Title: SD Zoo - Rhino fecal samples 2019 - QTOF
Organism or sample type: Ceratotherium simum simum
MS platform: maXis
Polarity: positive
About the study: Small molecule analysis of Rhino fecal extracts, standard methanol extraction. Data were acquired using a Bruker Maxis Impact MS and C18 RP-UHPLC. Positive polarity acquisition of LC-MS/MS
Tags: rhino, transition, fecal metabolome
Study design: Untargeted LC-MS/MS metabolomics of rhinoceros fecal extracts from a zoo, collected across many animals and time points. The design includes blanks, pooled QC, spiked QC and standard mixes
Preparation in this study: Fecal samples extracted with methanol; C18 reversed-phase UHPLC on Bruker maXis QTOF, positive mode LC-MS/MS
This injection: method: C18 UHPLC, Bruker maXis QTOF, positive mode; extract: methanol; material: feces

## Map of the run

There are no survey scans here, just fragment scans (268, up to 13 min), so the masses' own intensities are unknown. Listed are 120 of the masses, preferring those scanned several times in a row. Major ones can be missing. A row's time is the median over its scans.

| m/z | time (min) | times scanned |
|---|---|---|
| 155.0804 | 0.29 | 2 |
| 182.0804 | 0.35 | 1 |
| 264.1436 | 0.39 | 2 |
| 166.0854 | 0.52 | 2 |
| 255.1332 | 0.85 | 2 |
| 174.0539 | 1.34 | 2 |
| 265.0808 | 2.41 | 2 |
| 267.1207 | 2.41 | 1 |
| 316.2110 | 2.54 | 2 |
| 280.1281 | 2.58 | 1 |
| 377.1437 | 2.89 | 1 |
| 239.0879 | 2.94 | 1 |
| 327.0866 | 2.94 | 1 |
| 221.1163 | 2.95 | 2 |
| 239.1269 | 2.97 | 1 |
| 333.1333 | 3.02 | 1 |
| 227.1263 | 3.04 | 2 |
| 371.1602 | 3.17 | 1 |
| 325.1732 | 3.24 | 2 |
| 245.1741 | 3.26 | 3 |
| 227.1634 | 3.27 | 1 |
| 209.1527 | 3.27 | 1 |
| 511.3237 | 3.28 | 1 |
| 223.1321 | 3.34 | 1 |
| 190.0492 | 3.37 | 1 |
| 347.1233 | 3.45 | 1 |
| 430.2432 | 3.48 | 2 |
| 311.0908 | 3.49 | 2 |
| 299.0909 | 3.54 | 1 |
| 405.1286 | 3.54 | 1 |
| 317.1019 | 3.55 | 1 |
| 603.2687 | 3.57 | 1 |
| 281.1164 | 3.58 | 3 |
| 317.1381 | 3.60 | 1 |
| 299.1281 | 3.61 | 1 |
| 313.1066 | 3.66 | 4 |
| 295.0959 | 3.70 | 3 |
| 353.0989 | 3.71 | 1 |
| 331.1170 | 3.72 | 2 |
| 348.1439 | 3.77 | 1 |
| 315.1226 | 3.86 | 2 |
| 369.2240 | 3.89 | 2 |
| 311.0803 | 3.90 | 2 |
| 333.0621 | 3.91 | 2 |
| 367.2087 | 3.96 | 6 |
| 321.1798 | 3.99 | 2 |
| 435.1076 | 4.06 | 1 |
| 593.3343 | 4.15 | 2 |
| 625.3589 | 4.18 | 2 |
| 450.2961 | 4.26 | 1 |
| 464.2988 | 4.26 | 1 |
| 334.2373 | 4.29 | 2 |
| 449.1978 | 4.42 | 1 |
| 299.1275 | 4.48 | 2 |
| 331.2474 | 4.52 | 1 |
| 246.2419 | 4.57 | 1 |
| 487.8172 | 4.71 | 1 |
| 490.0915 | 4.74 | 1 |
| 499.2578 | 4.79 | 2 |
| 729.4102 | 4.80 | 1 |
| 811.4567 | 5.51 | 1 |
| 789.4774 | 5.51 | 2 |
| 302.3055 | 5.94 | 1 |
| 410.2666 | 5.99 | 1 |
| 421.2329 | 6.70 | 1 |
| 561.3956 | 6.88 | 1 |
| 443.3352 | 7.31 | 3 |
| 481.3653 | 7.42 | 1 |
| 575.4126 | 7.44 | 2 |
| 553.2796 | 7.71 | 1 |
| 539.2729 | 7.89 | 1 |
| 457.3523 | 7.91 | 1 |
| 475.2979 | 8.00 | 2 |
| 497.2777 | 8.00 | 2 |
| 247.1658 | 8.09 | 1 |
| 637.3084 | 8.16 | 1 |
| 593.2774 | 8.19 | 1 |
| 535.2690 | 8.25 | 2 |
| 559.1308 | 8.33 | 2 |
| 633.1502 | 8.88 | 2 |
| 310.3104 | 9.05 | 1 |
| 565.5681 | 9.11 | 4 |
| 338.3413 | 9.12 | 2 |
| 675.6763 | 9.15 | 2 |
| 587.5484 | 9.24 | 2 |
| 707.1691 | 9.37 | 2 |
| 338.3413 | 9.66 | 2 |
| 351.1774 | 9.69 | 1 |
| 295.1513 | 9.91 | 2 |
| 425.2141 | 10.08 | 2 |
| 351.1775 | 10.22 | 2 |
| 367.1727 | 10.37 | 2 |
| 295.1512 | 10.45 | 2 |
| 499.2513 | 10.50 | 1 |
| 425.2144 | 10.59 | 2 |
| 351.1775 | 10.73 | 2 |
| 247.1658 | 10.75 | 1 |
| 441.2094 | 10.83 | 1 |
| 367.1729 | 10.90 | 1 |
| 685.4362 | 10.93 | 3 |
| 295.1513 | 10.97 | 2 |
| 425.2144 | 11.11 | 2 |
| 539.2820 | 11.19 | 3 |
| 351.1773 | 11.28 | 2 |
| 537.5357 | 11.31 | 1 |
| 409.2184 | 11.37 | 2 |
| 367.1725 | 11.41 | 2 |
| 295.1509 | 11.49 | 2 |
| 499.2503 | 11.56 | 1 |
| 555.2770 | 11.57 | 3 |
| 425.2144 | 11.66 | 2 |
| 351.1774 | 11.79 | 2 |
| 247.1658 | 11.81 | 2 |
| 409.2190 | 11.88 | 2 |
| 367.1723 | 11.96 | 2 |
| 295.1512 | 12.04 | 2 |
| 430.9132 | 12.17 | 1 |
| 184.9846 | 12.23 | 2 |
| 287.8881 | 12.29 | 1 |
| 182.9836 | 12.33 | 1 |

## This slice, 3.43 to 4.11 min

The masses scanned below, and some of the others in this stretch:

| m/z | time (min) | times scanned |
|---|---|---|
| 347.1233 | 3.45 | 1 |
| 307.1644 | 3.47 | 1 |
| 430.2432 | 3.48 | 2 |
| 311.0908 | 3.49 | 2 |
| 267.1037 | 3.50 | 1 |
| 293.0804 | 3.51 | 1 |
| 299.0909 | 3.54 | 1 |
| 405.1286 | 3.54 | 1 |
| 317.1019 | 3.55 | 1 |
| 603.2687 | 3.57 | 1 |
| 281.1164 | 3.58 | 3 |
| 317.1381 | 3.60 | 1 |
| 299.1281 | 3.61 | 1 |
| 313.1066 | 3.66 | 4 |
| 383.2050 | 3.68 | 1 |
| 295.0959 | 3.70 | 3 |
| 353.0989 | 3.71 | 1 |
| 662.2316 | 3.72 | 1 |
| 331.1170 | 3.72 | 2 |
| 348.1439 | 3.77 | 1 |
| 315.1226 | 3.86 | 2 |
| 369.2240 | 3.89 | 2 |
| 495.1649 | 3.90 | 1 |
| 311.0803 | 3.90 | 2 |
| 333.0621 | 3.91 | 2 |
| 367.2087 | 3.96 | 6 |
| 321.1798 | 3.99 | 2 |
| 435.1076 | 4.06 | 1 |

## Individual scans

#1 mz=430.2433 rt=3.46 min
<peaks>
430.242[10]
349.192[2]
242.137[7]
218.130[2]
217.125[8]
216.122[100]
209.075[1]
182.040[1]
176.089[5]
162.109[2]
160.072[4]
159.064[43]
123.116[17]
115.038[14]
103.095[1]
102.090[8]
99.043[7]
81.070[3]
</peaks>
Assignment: Likely COC(=O)CCC(=O)OCCN1C(C)(C)CC(OC(=O)CCC(=O)OC)CC1(C)C (C21H35NO8, [M+H]+). Confidence 0.78. Class: Carboxylic acids and derivatives.
Chance of each structure for C21H35NO8 [M+H]+: COC(=O)CCC(=O)OCCN1C(C)(C)CC(OC(=O)CCC(=O)OC)CC1(C)C, p=78% | something else, p=22%

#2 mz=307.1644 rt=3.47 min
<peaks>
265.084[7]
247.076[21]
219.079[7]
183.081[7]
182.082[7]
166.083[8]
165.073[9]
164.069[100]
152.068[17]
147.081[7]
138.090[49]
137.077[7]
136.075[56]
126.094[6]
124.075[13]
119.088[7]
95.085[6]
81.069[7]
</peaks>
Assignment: Assigned ions: 164.069 C9H10NO2+, 136.075 C8H10NO+. Ion formula C16H23N2O4+; adduct and structure open. Confidence 0.99.

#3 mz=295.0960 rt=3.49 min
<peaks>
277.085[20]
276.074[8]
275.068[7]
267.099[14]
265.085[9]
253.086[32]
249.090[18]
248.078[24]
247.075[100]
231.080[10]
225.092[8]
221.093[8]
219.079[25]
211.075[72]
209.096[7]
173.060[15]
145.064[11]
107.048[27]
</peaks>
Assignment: Assigned product ions: 247.075 C17H11O2+, 211.075 C14H11O2+. Ion formula C18H15O4+; adduct and structure open. Confidence 0.99.

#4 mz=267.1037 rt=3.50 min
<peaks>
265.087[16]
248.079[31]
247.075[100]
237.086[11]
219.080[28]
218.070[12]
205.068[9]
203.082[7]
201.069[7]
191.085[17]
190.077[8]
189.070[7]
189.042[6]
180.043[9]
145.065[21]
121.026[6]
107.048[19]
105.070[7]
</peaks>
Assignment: Ion formula probably C17H15O3+. May be an in-source fragment.

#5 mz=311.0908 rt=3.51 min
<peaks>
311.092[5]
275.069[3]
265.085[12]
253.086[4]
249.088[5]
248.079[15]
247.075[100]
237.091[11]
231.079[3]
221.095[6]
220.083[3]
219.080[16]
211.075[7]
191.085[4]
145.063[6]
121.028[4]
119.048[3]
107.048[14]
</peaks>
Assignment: Precursor loses CH2O2 to 265.085, CH2O2 + H2O to 247.075, C2H2O3 to 237.091. Assigned product ions: 247.075 C17H11O2+, 219.080 C16H11O+, 107.048 C7H7O+. Likely formula C18H14O5 ([M+H]+, ion C18H15O5+). Confidence 0.88.

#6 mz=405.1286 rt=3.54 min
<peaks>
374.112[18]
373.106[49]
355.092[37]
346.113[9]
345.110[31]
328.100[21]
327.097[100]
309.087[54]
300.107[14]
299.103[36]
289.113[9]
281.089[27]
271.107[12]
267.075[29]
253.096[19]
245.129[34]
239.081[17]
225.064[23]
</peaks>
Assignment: Precursor loses C6H12O6 to 225.064. Assigned ions: 355.092 C18H15N2O6+, 327.097 C17H15N2O5+, 309.087 C17H13N2O4+, 299.103 C16H15N2O4+, 267.075 C15H11N2O3+, 245.129 C14H17N2O2+. Likely formula C19H20N2O8 ([M+H]+, ion C19H21N2O8+). Confidence 0.81.

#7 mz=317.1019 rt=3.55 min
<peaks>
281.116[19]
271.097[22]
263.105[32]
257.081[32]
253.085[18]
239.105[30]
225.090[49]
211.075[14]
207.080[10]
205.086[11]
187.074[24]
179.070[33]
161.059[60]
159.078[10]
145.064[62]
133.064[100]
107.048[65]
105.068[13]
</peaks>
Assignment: Precursor loses CH2O2 to 271.097, C2H4O2 to 257.081, CH2O2 + H2O to 253.085. Assigned ions: 161.059 C10H9O2+, 145.064 C10H9O+, 133.064 C9H9O+, 107.048 C7H7O+. Likely formula C17H16O6 ([M+H]+, ion C17H17O6+). Confidence 0.82.

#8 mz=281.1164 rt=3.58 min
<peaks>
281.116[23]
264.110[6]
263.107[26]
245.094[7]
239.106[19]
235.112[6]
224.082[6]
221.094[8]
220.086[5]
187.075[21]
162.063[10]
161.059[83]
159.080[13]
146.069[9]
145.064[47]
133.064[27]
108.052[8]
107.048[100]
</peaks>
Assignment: Peaks explained: 161.059 C10H9O2+, 145.064 C10H9O+, 107.048 C7H7O+. Ion formula C18H17O3+; adduct and structure open. Confidence 1.00.

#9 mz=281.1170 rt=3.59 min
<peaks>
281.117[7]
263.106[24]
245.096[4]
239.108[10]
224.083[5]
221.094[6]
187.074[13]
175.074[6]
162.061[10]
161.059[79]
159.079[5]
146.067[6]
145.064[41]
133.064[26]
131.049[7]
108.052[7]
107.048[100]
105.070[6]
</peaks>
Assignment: Fragment formulas: 161.059 C10H9O2+, 145.064 C10H9O+, 107.048 C7H7O+. Ion formula C18H17O3+; adduct and structure open. Confidence 1.00.

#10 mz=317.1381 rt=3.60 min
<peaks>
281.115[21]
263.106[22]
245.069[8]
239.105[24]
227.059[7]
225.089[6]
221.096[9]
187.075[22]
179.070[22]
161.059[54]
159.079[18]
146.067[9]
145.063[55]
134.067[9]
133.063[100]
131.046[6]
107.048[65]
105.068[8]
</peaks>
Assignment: Fragments: 239.105 C16H15O2+, 187.075 C12H11O2+, 161.059 C10H9O2+, 145.063 C10H9O+, 133.063 C9H9O+, 107.048 C7H7O+. Likely formula C18H20O5 ([M+H]+, ion C18H21O5+). Confidence 0.94.

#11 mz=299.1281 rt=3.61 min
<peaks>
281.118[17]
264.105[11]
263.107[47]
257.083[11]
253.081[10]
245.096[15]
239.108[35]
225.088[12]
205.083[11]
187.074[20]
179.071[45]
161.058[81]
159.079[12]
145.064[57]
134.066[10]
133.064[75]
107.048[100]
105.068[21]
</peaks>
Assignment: Appears at about the same time as scan 10, and together they fit one molecule, C18H20O5, as [M+H]+ there and [M+H-H2O]+ here. The ion is then C18H19O4+.

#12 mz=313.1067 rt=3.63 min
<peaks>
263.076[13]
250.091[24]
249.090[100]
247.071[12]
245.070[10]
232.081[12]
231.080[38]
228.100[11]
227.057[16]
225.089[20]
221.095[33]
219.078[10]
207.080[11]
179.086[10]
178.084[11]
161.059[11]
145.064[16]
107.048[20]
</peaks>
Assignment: Assigned product ions: 249.090 C17H13O2+, 231.080 C17H11O+, 221.095 C16H13O+. Likely formula C18H16O5 ([M+H]+, ion C18H17O5+). Confidence 0.90.

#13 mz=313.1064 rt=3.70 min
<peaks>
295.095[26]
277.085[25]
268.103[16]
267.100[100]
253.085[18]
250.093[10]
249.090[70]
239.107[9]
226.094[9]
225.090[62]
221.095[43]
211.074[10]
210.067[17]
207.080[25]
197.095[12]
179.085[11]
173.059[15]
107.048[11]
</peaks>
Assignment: Precursor loses H2O to 295.095, 2 H2O to 277.085, CH2O2 to 267.100, CH2O2 + H2O to 249.090. Assigned ions: 267.100 C17H15O3+, 249.090 C17H13O2+, 225.090 C15H13O2+, 221.095 C16H13O+. Likely formula C18H16O5 ([M+H]+, ion C18H17O5+). Confidence 0.90.

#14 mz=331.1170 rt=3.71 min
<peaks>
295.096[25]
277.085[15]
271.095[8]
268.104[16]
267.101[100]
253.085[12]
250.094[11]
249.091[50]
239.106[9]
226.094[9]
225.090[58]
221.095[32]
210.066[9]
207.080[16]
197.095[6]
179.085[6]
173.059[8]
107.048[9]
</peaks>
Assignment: Likely formula C18H18O6 ([M+H]+, ion C18H19O6+). Confidence 1.00.

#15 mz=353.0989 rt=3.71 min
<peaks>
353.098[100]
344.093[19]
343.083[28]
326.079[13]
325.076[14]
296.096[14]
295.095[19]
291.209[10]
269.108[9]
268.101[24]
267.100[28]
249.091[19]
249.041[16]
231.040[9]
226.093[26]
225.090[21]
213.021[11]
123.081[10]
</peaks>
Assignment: Appears at about the same time as scan 14, and together they fit one molecule, C18H18O6, as [M+H]+ there and [M+Na]+ here. From this scan alone: Fragments with one fitting formula: 123.081 C8H11O+. Formula: undetermined. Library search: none.

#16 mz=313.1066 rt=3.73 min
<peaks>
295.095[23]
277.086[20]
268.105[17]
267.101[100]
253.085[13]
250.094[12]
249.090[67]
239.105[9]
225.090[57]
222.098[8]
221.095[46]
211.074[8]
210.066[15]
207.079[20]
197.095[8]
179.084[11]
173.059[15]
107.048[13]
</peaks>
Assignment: Appears at about the same time as scan 14, and together they fit one molecule, C18H18O6, as [M+H]+ there and [M+H-H2O]+ here. That would make the ion C18H17O5+.

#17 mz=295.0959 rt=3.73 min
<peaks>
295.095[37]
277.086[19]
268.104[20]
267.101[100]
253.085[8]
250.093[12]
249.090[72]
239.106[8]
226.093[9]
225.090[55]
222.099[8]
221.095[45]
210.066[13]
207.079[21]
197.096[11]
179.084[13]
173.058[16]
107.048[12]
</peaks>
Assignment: Appears at about the same time as scan 14, and together they fit one molecule, C18H18O6, as [M+H]+ there and [M+H-2H2O]+ here. So this ion is probably C18H15O4+.

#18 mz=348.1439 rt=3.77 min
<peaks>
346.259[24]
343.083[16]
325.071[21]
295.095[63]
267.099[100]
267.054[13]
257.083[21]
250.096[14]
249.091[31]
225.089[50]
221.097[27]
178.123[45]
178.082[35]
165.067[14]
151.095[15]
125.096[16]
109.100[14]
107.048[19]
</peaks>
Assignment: Appears at about the same time as scan 14, and together they fit one molecule, C18H18O6, as [M+H]+ there and [M+NH4]+ here. So this ion is probably C18H22NO6+.

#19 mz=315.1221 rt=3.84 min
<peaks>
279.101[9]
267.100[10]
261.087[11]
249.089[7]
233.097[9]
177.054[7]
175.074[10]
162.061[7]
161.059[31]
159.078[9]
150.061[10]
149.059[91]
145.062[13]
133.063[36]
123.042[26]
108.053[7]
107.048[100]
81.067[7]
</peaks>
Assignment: Fragments: 161.059 C10H9O2+, 149.059 C9H9O2+, 145.062 C10H9O+, 133.063 C9H9O+, 123.042 C7H7O2+, 107.048 C7H7O+. Likely formula C18H18O5 ([M+H]+, ion C18H19O5+). Confidence 0.94. Class: Furanoid lignans.
Chance of each structure for C18H18O5 [M+H]+: 4-Hydroxyenterolactone, O=C1OCC(Cc2cccc(O)c2)C1Cc1ccc(O)c(O)c1, p=23% | 4'-Hydroxyenterolactone, O=C1OCC(Cc2ccc(O)c(O)c2)C1Cc1cccc(O)c1, p=20% | 5-Hydroxyenterolactone, O=C1OCC(Cc2cccc(O)c2)C1Cc1cc(O)cc(O)c1, p=6% | 2'-Hydroxyenterolactone, O=C1OCC(Cc2cccc(O)c2O)C1Cc1cccc(O)c1, p=5% | something else, p=46%

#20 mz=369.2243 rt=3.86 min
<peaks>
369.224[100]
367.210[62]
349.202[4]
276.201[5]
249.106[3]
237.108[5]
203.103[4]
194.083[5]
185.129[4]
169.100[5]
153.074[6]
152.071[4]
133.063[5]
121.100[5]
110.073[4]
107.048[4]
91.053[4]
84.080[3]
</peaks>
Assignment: Ion formula probably C18H34NaO6+. This scan alone may not settle the call.

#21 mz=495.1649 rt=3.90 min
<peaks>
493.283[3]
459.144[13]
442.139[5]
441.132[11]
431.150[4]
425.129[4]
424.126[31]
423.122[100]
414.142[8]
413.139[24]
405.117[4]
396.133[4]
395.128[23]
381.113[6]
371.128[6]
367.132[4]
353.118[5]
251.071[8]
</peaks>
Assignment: Precursor loses 2 H2O to 459.144, 3 H2O to 441.132. Peaks explained: 459.144 C27H23O7+, 441.132 C27H21O6+, 423.122 C27H19O5+, 413.139 C26H21O5+. Ion formula probably C27H27O9+. Confidence 0.52.

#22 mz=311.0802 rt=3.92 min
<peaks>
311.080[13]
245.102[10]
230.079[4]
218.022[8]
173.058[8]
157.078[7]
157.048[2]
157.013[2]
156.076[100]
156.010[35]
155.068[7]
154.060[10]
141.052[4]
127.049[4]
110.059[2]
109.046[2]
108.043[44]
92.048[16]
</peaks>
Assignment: Assigned product ions: 245.102 C12H13N4O2+, 156.076 C6H10N3O2+, 156.010 C6H6NO2S+, 154.060 C6H8N3O2+, 108.043 C6H6NO+, 92.048 C6H6N+. Likely Sulfadimethoxine, COc1cc(NS(=O)(=O)c2ccc(N)cc2)nc(OC)n1 (C12H14N4O4S, [M+H]+). Confidence 0.79. Class: Benzene and substituted derivatives.
Chance of each structure for C12H14N4O4S [M+H]+: Sulfadimethoxine, COc1cc(NS(=O)(=O)c2ccc(N)cc2)nc(OC)n1, p=79% | sulphamoprine, COc1cc(OC)nc(NS(=O)(=O)c2ccc(N)cc2)n1, p=9% | Sulfadoxine, COc1ncnc(NS(=O)(=O)c2ccc(N)cc2)c1OC, p=5% | something else, p=7%

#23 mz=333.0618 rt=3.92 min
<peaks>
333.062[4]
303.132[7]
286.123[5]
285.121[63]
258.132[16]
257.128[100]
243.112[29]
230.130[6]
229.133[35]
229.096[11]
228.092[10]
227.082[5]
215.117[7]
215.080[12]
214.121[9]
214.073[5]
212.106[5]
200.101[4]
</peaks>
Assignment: Elutes with scan 22, and the two masses fit one molecule, C12H14N4O4S, as [M+H]+ there and [M+Na]+ here. That would make the ion C12H14N4NaO4S+.

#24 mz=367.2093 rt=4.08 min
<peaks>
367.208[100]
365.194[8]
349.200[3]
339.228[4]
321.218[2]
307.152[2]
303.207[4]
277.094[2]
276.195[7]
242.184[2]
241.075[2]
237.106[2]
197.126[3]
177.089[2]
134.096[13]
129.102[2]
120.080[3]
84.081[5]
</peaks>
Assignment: Fragments with one fitting formula: 134.096 C9H12N+, 120.080 C8H10N+, 84.081 C5H10N+. Possible markers: 120.080 (phenylalanine immonium), 84.081 (lysine or pipecolate immonium). Formula: undetermined. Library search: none.

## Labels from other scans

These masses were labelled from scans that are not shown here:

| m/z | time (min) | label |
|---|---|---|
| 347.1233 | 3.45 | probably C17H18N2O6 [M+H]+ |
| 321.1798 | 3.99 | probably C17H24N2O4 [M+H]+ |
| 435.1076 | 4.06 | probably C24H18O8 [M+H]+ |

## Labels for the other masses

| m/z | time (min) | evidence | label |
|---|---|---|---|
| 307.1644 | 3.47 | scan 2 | C16H23N2O4+ |
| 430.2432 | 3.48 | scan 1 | likely COC(=O)CCC(=O)OCCN1C(C)(C)CC(OC(=O)CCC(=O)OC)CC1(C)C, C21H35NO8 [M+H]+, usually a lab contaminant |
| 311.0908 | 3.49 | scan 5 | probably C18H14O5 [M+H]+ |
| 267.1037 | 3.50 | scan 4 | tentatively C17H15O3+ |
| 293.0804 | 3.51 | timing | probably [M+H-H2O]+ of the molecule that gives 311.0908 (C18H14O5) |
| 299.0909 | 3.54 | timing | probably [M+H-H2O]+ of the molecule that gives 317.1019 (C17H16O6) |
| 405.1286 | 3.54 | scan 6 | probably C19H20N2O8 [M+H]+ |
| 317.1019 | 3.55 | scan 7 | probably C17H16O6 [M+H]+ |
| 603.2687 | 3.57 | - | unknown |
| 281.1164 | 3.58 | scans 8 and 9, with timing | probably [M+H-2H2O]+ of the molecule that gives 317.1381 (C18H20O5) |
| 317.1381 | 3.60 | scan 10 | probably C18H20O5 [M+H]+ |
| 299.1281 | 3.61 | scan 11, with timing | probably [M+H-H2O]+ of the molecule that gives 317.1381 (C18H20O5) |
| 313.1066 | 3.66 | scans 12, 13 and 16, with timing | probably [M+H-H2O]+ of the molecule that gives 331.1170 (C18H18O6) |
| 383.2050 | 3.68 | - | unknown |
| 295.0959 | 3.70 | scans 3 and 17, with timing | probably [M+H-2H2O]+ of the molecule that gives 331.1170 (C18H18O6) |
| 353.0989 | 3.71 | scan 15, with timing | probably [M+Na]+ of the molecule that gives 331.1170 (C18H18O6) |
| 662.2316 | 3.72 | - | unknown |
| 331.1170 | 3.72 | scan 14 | probably C18H18O6 [M+H]+ |
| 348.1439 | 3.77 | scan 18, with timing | probably [M+NH4]+ of the molecule that gives 331.1170 (C18H18O6) |
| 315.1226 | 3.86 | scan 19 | probably C18H18O5 [M+H]+ |
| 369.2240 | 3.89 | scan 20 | tentatively C18H34NaO6+ |
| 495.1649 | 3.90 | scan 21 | tentatively C27H27O9+ |
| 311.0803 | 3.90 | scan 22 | likely Sulfadimethoxine, C12H14N4O4S [M+H]+, often an added standard |
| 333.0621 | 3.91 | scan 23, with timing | probably [M+Na]+ of the molecule that gives 311.0803 (likely Sulfadimethoxine), often an added standard |
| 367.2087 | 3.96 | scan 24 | unknown |

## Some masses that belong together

- At 3.49 min, 2 masses probably come from one molecule, C18H14O5: 311.0908 [M+H]+ and 293.0804 [M+H-H2O]+.
- At 3.55 min, 2 masses probably come from one molecule, C17H16O6: 317.1019 [M+H]+ and 299.0909 [M+H-H2O]+.
- At 3.60 min, 3 masses probably come from one molecule, C18H20O5: 317.1381 [M+H]+, 299.1281 [M+H-H2O]+ and 281.1164 [M+H-2H2O]+.
- At 3.72 min, 5 masses probably come from one molecule, C18H18O6: 331.1170 [M+H]+, 353.0989 [M+Na]+, 348.1439 [M+NH4]+, 313.1066 [M+H-H2O]+ and 295.0959 [M+H-2H2O]+.
- At 3.90 min, 2 masses probably come from one molecule, likely Sulfadimethoxine (C12H14N4O4S), often an added standard: 311.0803 [M+H]+ and 333.0621 [M+Na]+.